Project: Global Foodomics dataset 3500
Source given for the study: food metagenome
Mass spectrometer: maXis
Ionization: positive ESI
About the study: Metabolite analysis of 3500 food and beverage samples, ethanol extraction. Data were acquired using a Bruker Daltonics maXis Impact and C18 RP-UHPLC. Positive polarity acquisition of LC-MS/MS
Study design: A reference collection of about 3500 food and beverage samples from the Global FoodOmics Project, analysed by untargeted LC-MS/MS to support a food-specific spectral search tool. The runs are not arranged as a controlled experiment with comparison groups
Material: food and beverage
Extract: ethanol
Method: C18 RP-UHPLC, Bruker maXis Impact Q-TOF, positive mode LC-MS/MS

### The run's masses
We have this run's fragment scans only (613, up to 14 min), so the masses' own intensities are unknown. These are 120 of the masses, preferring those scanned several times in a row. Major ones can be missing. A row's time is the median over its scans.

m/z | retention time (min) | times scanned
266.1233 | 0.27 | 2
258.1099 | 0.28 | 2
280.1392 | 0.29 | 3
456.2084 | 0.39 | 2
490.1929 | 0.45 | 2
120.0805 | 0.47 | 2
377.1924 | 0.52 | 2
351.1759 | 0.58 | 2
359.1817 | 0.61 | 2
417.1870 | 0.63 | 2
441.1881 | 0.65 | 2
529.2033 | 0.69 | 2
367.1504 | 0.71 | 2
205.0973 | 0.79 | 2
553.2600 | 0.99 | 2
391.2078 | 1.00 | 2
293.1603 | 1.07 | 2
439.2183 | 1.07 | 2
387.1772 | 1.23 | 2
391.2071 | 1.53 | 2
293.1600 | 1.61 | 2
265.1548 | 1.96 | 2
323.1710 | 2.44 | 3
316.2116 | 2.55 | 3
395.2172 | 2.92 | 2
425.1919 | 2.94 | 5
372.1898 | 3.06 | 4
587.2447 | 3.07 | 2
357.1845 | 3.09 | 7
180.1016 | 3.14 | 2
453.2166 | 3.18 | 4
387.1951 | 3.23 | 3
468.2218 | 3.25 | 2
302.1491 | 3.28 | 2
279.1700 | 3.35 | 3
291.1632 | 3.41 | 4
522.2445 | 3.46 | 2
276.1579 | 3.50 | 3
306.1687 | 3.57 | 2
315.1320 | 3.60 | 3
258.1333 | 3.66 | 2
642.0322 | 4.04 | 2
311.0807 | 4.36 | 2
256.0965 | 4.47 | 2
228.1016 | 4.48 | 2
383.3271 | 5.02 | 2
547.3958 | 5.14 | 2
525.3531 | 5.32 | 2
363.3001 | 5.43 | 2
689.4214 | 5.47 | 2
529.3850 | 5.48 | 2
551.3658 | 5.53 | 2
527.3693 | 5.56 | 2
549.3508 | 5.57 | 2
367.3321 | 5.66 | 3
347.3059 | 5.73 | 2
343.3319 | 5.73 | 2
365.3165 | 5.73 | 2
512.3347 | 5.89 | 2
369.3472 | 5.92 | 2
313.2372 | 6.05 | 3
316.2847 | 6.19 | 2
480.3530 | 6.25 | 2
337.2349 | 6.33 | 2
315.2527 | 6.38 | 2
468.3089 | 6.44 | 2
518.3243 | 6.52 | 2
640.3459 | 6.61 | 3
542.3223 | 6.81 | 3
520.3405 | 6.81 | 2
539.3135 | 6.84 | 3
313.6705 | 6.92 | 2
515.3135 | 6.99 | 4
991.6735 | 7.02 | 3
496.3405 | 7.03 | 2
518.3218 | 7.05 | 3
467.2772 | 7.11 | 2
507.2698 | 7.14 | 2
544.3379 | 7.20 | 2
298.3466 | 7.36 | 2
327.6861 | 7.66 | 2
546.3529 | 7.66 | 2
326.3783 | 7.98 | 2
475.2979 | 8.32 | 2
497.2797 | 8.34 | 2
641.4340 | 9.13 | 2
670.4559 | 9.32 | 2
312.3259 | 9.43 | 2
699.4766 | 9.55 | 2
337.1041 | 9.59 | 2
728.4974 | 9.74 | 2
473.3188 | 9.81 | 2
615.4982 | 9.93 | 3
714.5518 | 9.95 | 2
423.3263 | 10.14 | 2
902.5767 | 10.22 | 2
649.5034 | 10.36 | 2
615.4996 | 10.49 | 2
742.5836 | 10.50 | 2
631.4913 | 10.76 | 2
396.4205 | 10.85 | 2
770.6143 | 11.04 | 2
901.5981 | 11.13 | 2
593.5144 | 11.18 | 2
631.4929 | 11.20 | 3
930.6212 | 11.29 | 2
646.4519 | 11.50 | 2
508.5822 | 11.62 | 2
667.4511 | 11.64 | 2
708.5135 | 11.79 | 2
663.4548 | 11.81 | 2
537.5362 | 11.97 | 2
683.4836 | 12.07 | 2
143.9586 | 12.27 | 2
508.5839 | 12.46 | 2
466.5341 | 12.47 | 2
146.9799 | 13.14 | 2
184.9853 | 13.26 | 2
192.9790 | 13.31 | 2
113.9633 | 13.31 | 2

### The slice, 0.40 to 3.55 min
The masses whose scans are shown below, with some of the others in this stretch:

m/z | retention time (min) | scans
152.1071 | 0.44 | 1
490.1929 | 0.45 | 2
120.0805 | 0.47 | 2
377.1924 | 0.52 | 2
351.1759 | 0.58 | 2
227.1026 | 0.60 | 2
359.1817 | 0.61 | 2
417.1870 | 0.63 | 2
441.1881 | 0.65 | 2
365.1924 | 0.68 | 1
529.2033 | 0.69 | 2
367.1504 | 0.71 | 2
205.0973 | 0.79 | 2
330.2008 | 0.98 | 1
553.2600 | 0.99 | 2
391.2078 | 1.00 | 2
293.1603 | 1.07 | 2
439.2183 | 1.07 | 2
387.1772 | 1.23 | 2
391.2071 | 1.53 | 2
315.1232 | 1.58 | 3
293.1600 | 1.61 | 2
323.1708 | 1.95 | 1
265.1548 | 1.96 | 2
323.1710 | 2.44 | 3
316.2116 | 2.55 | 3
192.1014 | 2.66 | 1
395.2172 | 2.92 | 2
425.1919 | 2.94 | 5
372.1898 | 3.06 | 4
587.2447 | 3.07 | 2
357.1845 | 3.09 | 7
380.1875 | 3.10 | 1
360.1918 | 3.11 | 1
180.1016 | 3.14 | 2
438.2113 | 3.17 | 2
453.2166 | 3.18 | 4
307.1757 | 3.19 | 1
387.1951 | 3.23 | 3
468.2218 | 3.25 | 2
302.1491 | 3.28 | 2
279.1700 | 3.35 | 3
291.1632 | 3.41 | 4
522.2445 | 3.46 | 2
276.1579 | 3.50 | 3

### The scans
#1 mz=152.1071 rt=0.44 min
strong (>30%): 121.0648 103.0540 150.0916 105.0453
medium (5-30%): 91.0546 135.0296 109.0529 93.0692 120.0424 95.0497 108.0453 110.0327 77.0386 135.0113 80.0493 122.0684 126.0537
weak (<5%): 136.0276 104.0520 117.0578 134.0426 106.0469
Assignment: Tentatively N-Methyltyramine, CNCCc1ccc(O)cc1 (C9H13NO, [M+H]+).
Peak assignments: 77.0386: C6H5+ loss of C3H9NO | 80.0493: C5H6N+ loss of C4H8O | 91.0546: C7H7+ loss of C2H7NO | 93.0692: C7H9+ loss of C2H5NO | 95.0497: C6H7O+ loss of C3H7N | 103.0540: C8H7+ | 109.0529: C6H7NO+• | 121.0648: C8H9O+ loss of CH5N
Chance of each structure for C9H13NO [M+H]+: 59% N-Methyltyramine, CNCCc1ccc(O)cc1 | 41% something else

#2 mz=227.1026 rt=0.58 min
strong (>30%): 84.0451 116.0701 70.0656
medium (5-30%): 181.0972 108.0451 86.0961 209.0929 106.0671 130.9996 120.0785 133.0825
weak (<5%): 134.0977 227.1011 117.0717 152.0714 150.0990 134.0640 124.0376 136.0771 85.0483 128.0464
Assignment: Composition C10H15N2O4+; not identified further. Class: Carboxylic acids and derivatives. A better scan would help confirm this.
Peak assignments: 70.0656: C4H8N+ | 84.0451: C4H6NO+ | 86.0961: C5H12N+ | 108.0451: C6H6NO+ | 116.0701: C5H10NO2+ | 181.0972: C9H13N2O2+ loss of CH2O2 | 227.1011: C10H15N2O4+ precursor

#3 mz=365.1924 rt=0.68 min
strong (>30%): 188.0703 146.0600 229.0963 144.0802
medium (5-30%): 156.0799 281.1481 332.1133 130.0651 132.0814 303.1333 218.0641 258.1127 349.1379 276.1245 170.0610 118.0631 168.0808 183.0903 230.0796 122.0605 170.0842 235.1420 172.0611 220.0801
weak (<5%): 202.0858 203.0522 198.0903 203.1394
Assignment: Ion C15H29N2O8+, likely [M+H]+ of C15H28N2O8; structure open. A better scan would help confirm this.
Peak assignments: 122.0605: C7H8NO+ | 130.0651: C9H8N+ | 132.0814: C9H10N+ | 144.0802: C10H10N+ | 146.0600: C9H8NO+ | 156.0799: C11H10N+ | 168.0808: C12H10N+ | 183.0903: C12H11N2+ | 188.0703: C11H10NO2+ | 198.0903: C13H12NO+ | 202.0858: C12H12NO2+ | 203.1394: C9H19N2O3+ | 220.0801: C8H14NO6+ | 281.1481: C14H21N2O4+
Chance of each structure for C15H28N2O8 [M+H]+: 7% CC(C)CC(NC(=O)C(C)NCC(=O)C(O)C(O)C(O)CO)C(=O)O (in silico) | 3% CC(C)CC(NC(=O)C(C)NC(C=O)C(O)C(O)C(O)CO)C(=O)O (in silico) | 90% something else

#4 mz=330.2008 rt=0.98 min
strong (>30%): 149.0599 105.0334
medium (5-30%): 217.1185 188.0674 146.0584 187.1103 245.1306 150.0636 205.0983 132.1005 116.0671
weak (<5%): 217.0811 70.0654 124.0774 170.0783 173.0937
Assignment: Ion C15H28N3O5+, likely [M+H]+ of C15H27N3O5; structure open. A better scan would help confirm this.
Peak assignments: 70.0654: C4H8N+ | 105.0334: C7H5O+ | 149.0599: C9H9O2+ | 217.0811: C8H13N2O5+ | 217.1185: C9H17N2O4+
Chance of each structure for C15H27N3O5 [M+H]+: 14% Ile-Pro-Thr, CCC(C)C(N)C(=O)N1CCCC1C(=O)NC(C(=O)O)C(C)O | 3% Leu-Pro-Thr, CC(C)CC(N)C(=O)N1CCCC1C(=O)NC(C(=O)O)C(C)O | 83% something else

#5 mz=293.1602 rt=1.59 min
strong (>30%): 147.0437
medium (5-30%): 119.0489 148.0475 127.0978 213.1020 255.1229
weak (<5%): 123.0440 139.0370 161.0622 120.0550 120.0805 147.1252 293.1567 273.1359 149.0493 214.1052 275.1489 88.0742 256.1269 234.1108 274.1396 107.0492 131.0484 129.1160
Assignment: Ion C14H21N4O3+, likely [M+H]+ of C14H20N4O3; structure open. Class: Cinnamic acids and derivatives.
Peak assignments: 119.0489: C8H7O+ | 127.0978: C5H11N4+ | 147.0437: C9H7O2+ | 213.1020: C13H13N2O+ | 293.1567: C14H21N4O3+ precursor
Chance of each structure for C14H20N4O3 [M+H]+: 27% N=C(N)NCC(O)CCNC(=O)C=Cc1ccc(O)cc1 | 4% NC(N)=NCCC(O)CNC(=O)C=Cc1ccc(O)cc1 | 69% something else

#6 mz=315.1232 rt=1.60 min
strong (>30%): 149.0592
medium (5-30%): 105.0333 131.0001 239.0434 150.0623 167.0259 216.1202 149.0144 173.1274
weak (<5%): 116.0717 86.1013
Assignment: [M+H]+ of C18H18O5: Diethylene glycol dibenzoate, O=C(OCCOCCOC(=O)c1ccccc1)c1ccccc1, or an isomer much like it.
Peak assignments: 105.0333: C7H5O+ | 149.0592: C9H9O2+
Chance of each structure for C18H18O5 [M+H]+: 41% Diethylene glycol dibenzoate, O=C(OCCOCCOC(=O)c1ccccc1)c1ccccc1 | 59% something else

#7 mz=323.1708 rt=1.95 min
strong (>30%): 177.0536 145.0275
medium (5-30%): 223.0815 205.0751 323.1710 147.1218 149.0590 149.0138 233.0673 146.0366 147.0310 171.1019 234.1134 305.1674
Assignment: Ion C15H23N4O4+, likely [M+H]+ of C15H22N4O4; structure open. Class: Cinnamic acids and derivatives.
Peak assignments: 145.0275: C9H5O2+ | 149.0590: C9H9O2+ | 171.1019: C9H15O3+ | 177.0536: C10H9O3+ | 205.0751: C14H9N2+ | 223.0815: C9H11N4O3+ | 323.1710: C15H23N4O4+ precursor
Chance of each structure for C15H22N4O4 [M+H]+: 11% COc1cc(C=CC(=O)NCCC(O)CNC(=N)N)ccc1O (in silico) | 3% COc1cc(C=CC(=O)NCC(O)CCNC(=N)N)ccc1O (in silico) | 86% something else

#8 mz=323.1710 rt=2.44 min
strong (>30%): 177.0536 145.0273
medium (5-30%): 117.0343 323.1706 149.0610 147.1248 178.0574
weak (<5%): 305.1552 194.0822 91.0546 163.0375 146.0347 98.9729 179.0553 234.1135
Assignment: Ion C15H23N4O4+, likely [M+H]+ of C15H22N4O4; structure open. Class: Cinnamic acids and derivatives.
Peak assignments: 145.0273: C9H5O2+ | 177.0536: C10H9O3+ | 323.1706: C15H23N4O4+ precursor
Chance of each structure for C15H22N4O4 [M+H]+: 11% COc1cc(C=CC(=O)NCCC(O)CNC(=N)N)ccc1O (in silico) | 3% COc1cc(C=CC(=O)NCC(O)CCNC(=N)N)ccc1O (in silico) | 86% something else

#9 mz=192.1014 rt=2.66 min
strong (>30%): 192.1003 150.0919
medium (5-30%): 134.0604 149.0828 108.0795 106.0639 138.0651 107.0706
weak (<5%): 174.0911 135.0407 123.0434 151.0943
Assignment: Composition C11H14NO2+; not identified further. A better scan would help confirm this.
Peak assignments: 106.0639: C7H8N+ loss of C4H6O2 | 123.0434: C7H7O2+ loss of C4H7N | 134.0604: C8H8NO+ loss of C3H6O | 149.0828: C9H11NO+• | 150.0919: C9H12NO+ loss of C2H2O | 174.0911: C11H12NO+ loss of H2O | 192.1003: C11H14NO2+ precursor

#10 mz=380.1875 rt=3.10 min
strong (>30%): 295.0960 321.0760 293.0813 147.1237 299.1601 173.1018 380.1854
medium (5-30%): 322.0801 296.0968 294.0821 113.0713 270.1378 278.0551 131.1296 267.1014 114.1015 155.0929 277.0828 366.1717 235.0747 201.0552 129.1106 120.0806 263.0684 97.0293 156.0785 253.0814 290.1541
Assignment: Small ions: 147.1237 C5H15N4O+, 131.1296 C5H15N4+, 120.0806 C8H10N+, 113.0713 C5H9N2O+. No formula scored well. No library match.

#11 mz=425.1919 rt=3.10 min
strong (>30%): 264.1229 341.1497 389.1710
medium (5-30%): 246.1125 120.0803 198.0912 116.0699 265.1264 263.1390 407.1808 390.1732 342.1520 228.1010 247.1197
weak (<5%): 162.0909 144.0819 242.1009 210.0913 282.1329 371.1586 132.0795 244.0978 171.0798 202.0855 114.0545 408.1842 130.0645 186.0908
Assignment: Ion C20H29N2O8+, likely [M+H]+ of C20H28N2O8; structure open. Class: Carboxylic acids and derivatives.
Peak assignments: 116.0699: C5H10NO2+ | 120.0803: C8H10N+ | 162.0909: C10H12NO+ | 171.0798: C12H11O+ | 198.0912: C13H12NO+ | 210.0913: C14H12NO+ | 228.1010: C14H14NO2+ | 242.1009: C11H16NO5+ | 246.1125: C14H16NO3+ | 263.1390: C14H19N2O3+ | 264.1229: C14H18NO4+ | 282.1329: C14H20NO5+ | 341.1497: C19H21N2O4+ | 371.1586: C20H23N2O5+ loss of 3 H2O | 389.1710: C20H25N2O6+ loss of 2 H2O | 407.1808: C20H27N2O7+ loss of H2O
Chance of each structure for C20H28N2O8 [M+H]+: 19% O=C(CNC(Cc1ccccc1)C(=O)N1CCCC1C(=O)O)C(O)C(O)C(O)CO (in silico) | 4% O=C(O)C1CCCN1C(=O)C(Cc1ccccc1)NCC1(O)OC(CO)C(O)C1O (in silico) | 77% something else

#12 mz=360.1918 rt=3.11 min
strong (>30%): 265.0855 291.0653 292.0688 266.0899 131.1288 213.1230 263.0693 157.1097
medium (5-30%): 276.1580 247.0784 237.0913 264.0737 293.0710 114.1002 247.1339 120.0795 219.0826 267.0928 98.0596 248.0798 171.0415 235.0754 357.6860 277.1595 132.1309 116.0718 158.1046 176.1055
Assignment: Composition C19H26N3O4+; not identified further. A better scan would help confirm this. Much of the strong signal is not assigned to this ion.

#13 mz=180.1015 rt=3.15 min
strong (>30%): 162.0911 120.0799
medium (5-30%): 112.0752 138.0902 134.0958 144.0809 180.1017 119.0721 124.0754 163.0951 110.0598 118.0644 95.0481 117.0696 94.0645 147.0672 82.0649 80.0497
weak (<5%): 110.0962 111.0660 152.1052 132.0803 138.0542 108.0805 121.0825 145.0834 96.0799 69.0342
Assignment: Ion C10H14NO2+, likely [M+H]+ of C10H13NO2; structure open.
Peak assignments: 80.0497: C5H6N+ | 82.0649: C5H8N+ loss of C5H6O2 | 94.0645: C6H8N+ loss of C4H6O2 | 95.0481: C6H7O+ loss of C4H7NO | 110.0598: C6H8NO+ loss of C4H6O | 110.0962: C7H12N+ loss of C3H2O2 | 112.0752: C6H10NO+ loss of C4H4O | 117.0696: C9H9+ loss of CH5NO2 | 118.0644: C8H8N+ loss of C2H6O2 | 119.0721: C8H9N+• | 120.0799: C8H10N+ loss of C2H4O2 | 124.0754: C7H10NO+ loss of C3H4O | 132.0803: C9H10N+ loss of CH4O2 | 134.0958: C9H12N+ loss of CH2O2 | 138.0542: C7H8NO2+ loss of C3H6 | 138.0902: C8H12NO+ loss of C2H2O | 144.0809: C10H10N+ loss of 2 H2O | 162.0911: C10H12NO+ loss of H2O | 180.1017: C10H14NO2+ precursor

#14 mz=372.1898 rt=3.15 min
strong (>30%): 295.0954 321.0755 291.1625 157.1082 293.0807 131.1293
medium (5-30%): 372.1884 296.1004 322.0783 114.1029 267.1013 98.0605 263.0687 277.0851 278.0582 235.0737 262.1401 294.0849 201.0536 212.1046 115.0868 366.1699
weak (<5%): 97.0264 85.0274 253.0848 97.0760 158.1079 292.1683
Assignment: Composition C18H27N3NaO4+; not identified further. This ion alone may not settle the call. Much of the strong signal is not assigned to this ion.

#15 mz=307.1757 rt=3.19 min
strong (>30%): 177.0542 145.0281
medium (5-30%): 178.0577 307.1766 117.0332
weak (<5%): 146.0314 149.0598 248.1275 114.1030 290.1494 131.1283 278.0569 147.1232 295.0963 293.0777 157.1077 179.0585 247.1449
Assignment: Putatively Feruloyl agmatine (C15H22N4O3, [M+H]+): COc1cc(C=CC(=O)NCCCCN=C(N)N)ccc1O. Class: Cinnamic acids and derivatives.
Peak assignments: 114.1030: C5H12N3+ (*CCCCN=C(N)N) | 117.0332: C8H5O+ | 131.1283: C5H15N4+ (*NCCCCN=C(N)N) | 145.0281: C9H5O2+ | 149.0598: C9H9O2+ (*C=Cc1ccc(O)c(OC)c1) | 177.0542: C10H9O3+ feruloyl acylium | 248.1275: C14H18NO3+ (*CCCCNC(=O)C=Cc1ccc(O)c(OC)c1) | 290.1494: C15H20N3O3+ loss of NH3 | 307.1766: C15H23N4O3+ precursor

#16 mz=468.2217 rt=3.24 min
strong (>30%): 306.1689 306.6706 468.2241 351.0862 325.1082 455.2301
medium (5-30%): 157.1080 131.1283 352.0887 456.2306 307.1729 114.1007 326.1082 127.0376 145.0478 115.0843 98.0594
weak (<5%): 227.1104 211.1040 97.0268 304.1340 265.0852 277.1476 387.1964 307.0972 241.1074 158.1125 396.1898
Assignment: Neutral losses: C6H10O5 to 306.1689. Small ions: 157.1080 C6H13N4O+, 131.1283 C5H15N4+. No formula scored well. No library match.

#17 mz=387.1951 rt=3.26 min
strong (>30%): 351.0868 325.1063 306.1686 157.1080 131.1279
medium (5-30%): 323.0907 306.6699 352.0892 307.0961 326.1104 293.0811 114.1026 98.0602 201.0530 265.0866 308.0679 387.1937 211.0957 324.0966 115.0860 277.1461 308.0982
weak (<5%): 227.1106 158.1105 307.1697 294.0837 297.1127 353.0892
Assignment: Small ions: 157.1080 C6H13N4O+, 115.0860 C5H11N2O+, 98.0602 C5H8NO+. No formula scored well. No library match.

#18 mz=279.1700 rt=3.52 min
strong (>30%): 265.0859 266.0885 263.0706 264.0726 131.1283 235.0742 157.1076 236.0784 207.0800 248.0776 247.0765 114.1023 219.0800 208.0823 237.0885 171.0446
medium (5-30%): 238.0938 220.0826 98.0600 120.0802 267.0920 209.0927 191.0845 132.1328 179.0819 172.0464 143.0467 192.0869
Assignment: Composition C15H23N2O3+; not identified further. A better scan would help confirm this. Much of the strong signal is not assigned to this ion.

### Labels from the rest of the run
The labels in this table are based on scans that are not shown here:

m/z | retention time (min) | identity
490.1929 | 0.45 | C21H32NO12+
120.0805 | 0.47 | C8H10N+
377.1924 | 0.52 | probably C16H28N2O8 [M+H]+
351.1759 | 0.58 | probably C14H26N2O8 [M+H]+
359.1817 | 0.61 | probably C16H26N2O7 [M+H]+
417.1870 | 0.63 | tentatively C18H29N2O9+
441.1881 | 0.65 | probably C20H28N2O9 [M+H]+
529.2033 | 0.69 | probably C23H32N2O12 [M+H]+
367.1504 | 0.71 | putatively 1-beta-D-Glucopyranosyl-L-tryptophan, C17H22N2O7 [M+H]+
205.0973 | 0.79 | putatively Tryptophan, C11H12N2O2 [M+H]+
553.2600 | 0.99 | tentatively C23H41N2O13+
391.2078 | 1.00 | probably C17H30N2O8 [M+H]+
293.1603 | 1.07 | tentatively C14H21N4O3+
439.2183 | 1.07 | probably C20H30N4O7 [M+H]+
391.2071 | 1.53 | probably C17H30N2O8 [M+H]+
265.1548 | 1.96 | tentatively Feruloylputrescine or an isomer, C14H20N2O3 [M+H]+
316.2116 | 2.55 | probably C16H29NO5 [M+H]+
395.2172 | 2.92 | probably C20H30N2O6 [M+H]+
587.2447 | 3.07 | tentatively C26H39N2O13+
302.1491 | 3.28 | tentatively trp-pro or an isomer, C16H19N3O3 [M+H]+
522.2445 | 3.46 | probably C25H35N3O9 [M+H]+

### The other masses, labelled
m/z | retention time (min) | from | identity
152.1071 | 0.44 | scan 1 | tentatively N-Methyltyramine, C9H13NO [M+H]+
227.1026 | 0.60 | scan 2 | probably C10H15N2O4+
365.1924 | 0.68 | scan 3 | probably C15H28N2O8 [M+H]+
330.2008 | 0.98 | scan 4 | probably C15H27N3O5 [M+H]+
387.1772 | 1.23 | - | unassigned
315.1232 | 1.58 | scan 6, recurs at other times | Diethylene glycol dibenzoate or an isomer, C18H18O5 [M+H]+, usually a lab contaminant (perhaps background, or a peak's tail)
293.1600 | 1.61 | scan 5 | probably C14H20N4O3 [M+H]+
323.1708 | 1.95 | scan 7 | probably C15H22N4O4 [M+H]+
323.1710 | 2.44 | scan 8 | probably C15H22N4O4 [M+H]+
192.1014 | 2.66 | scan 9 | probably C11H14NO2+
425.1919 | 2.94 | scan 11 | probably C20H28N2O8 [M+H]+
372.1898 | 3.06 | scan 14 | probably C18H27N3NaO4+ (the spectrum may be mixed)
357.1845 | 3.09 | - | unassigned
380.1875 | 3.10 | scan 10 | unassigned
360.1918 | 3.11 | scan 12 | probably C19H26N3O4+ (the spectrum may be mixed)
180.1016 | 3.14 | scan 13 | probably C10H13NO2 [M+H]+
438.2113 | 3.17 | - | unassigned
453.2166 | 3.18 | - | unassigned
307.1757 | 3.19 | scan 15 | putatively Feruloyl agmatine, C15H22N4O3 [M+H]+
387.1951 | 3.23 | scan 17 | unassigned
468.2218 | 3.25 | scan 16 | unassigned
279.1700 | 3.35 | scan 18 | probably C15H23N2O3+ (the spectrum may be mixed)
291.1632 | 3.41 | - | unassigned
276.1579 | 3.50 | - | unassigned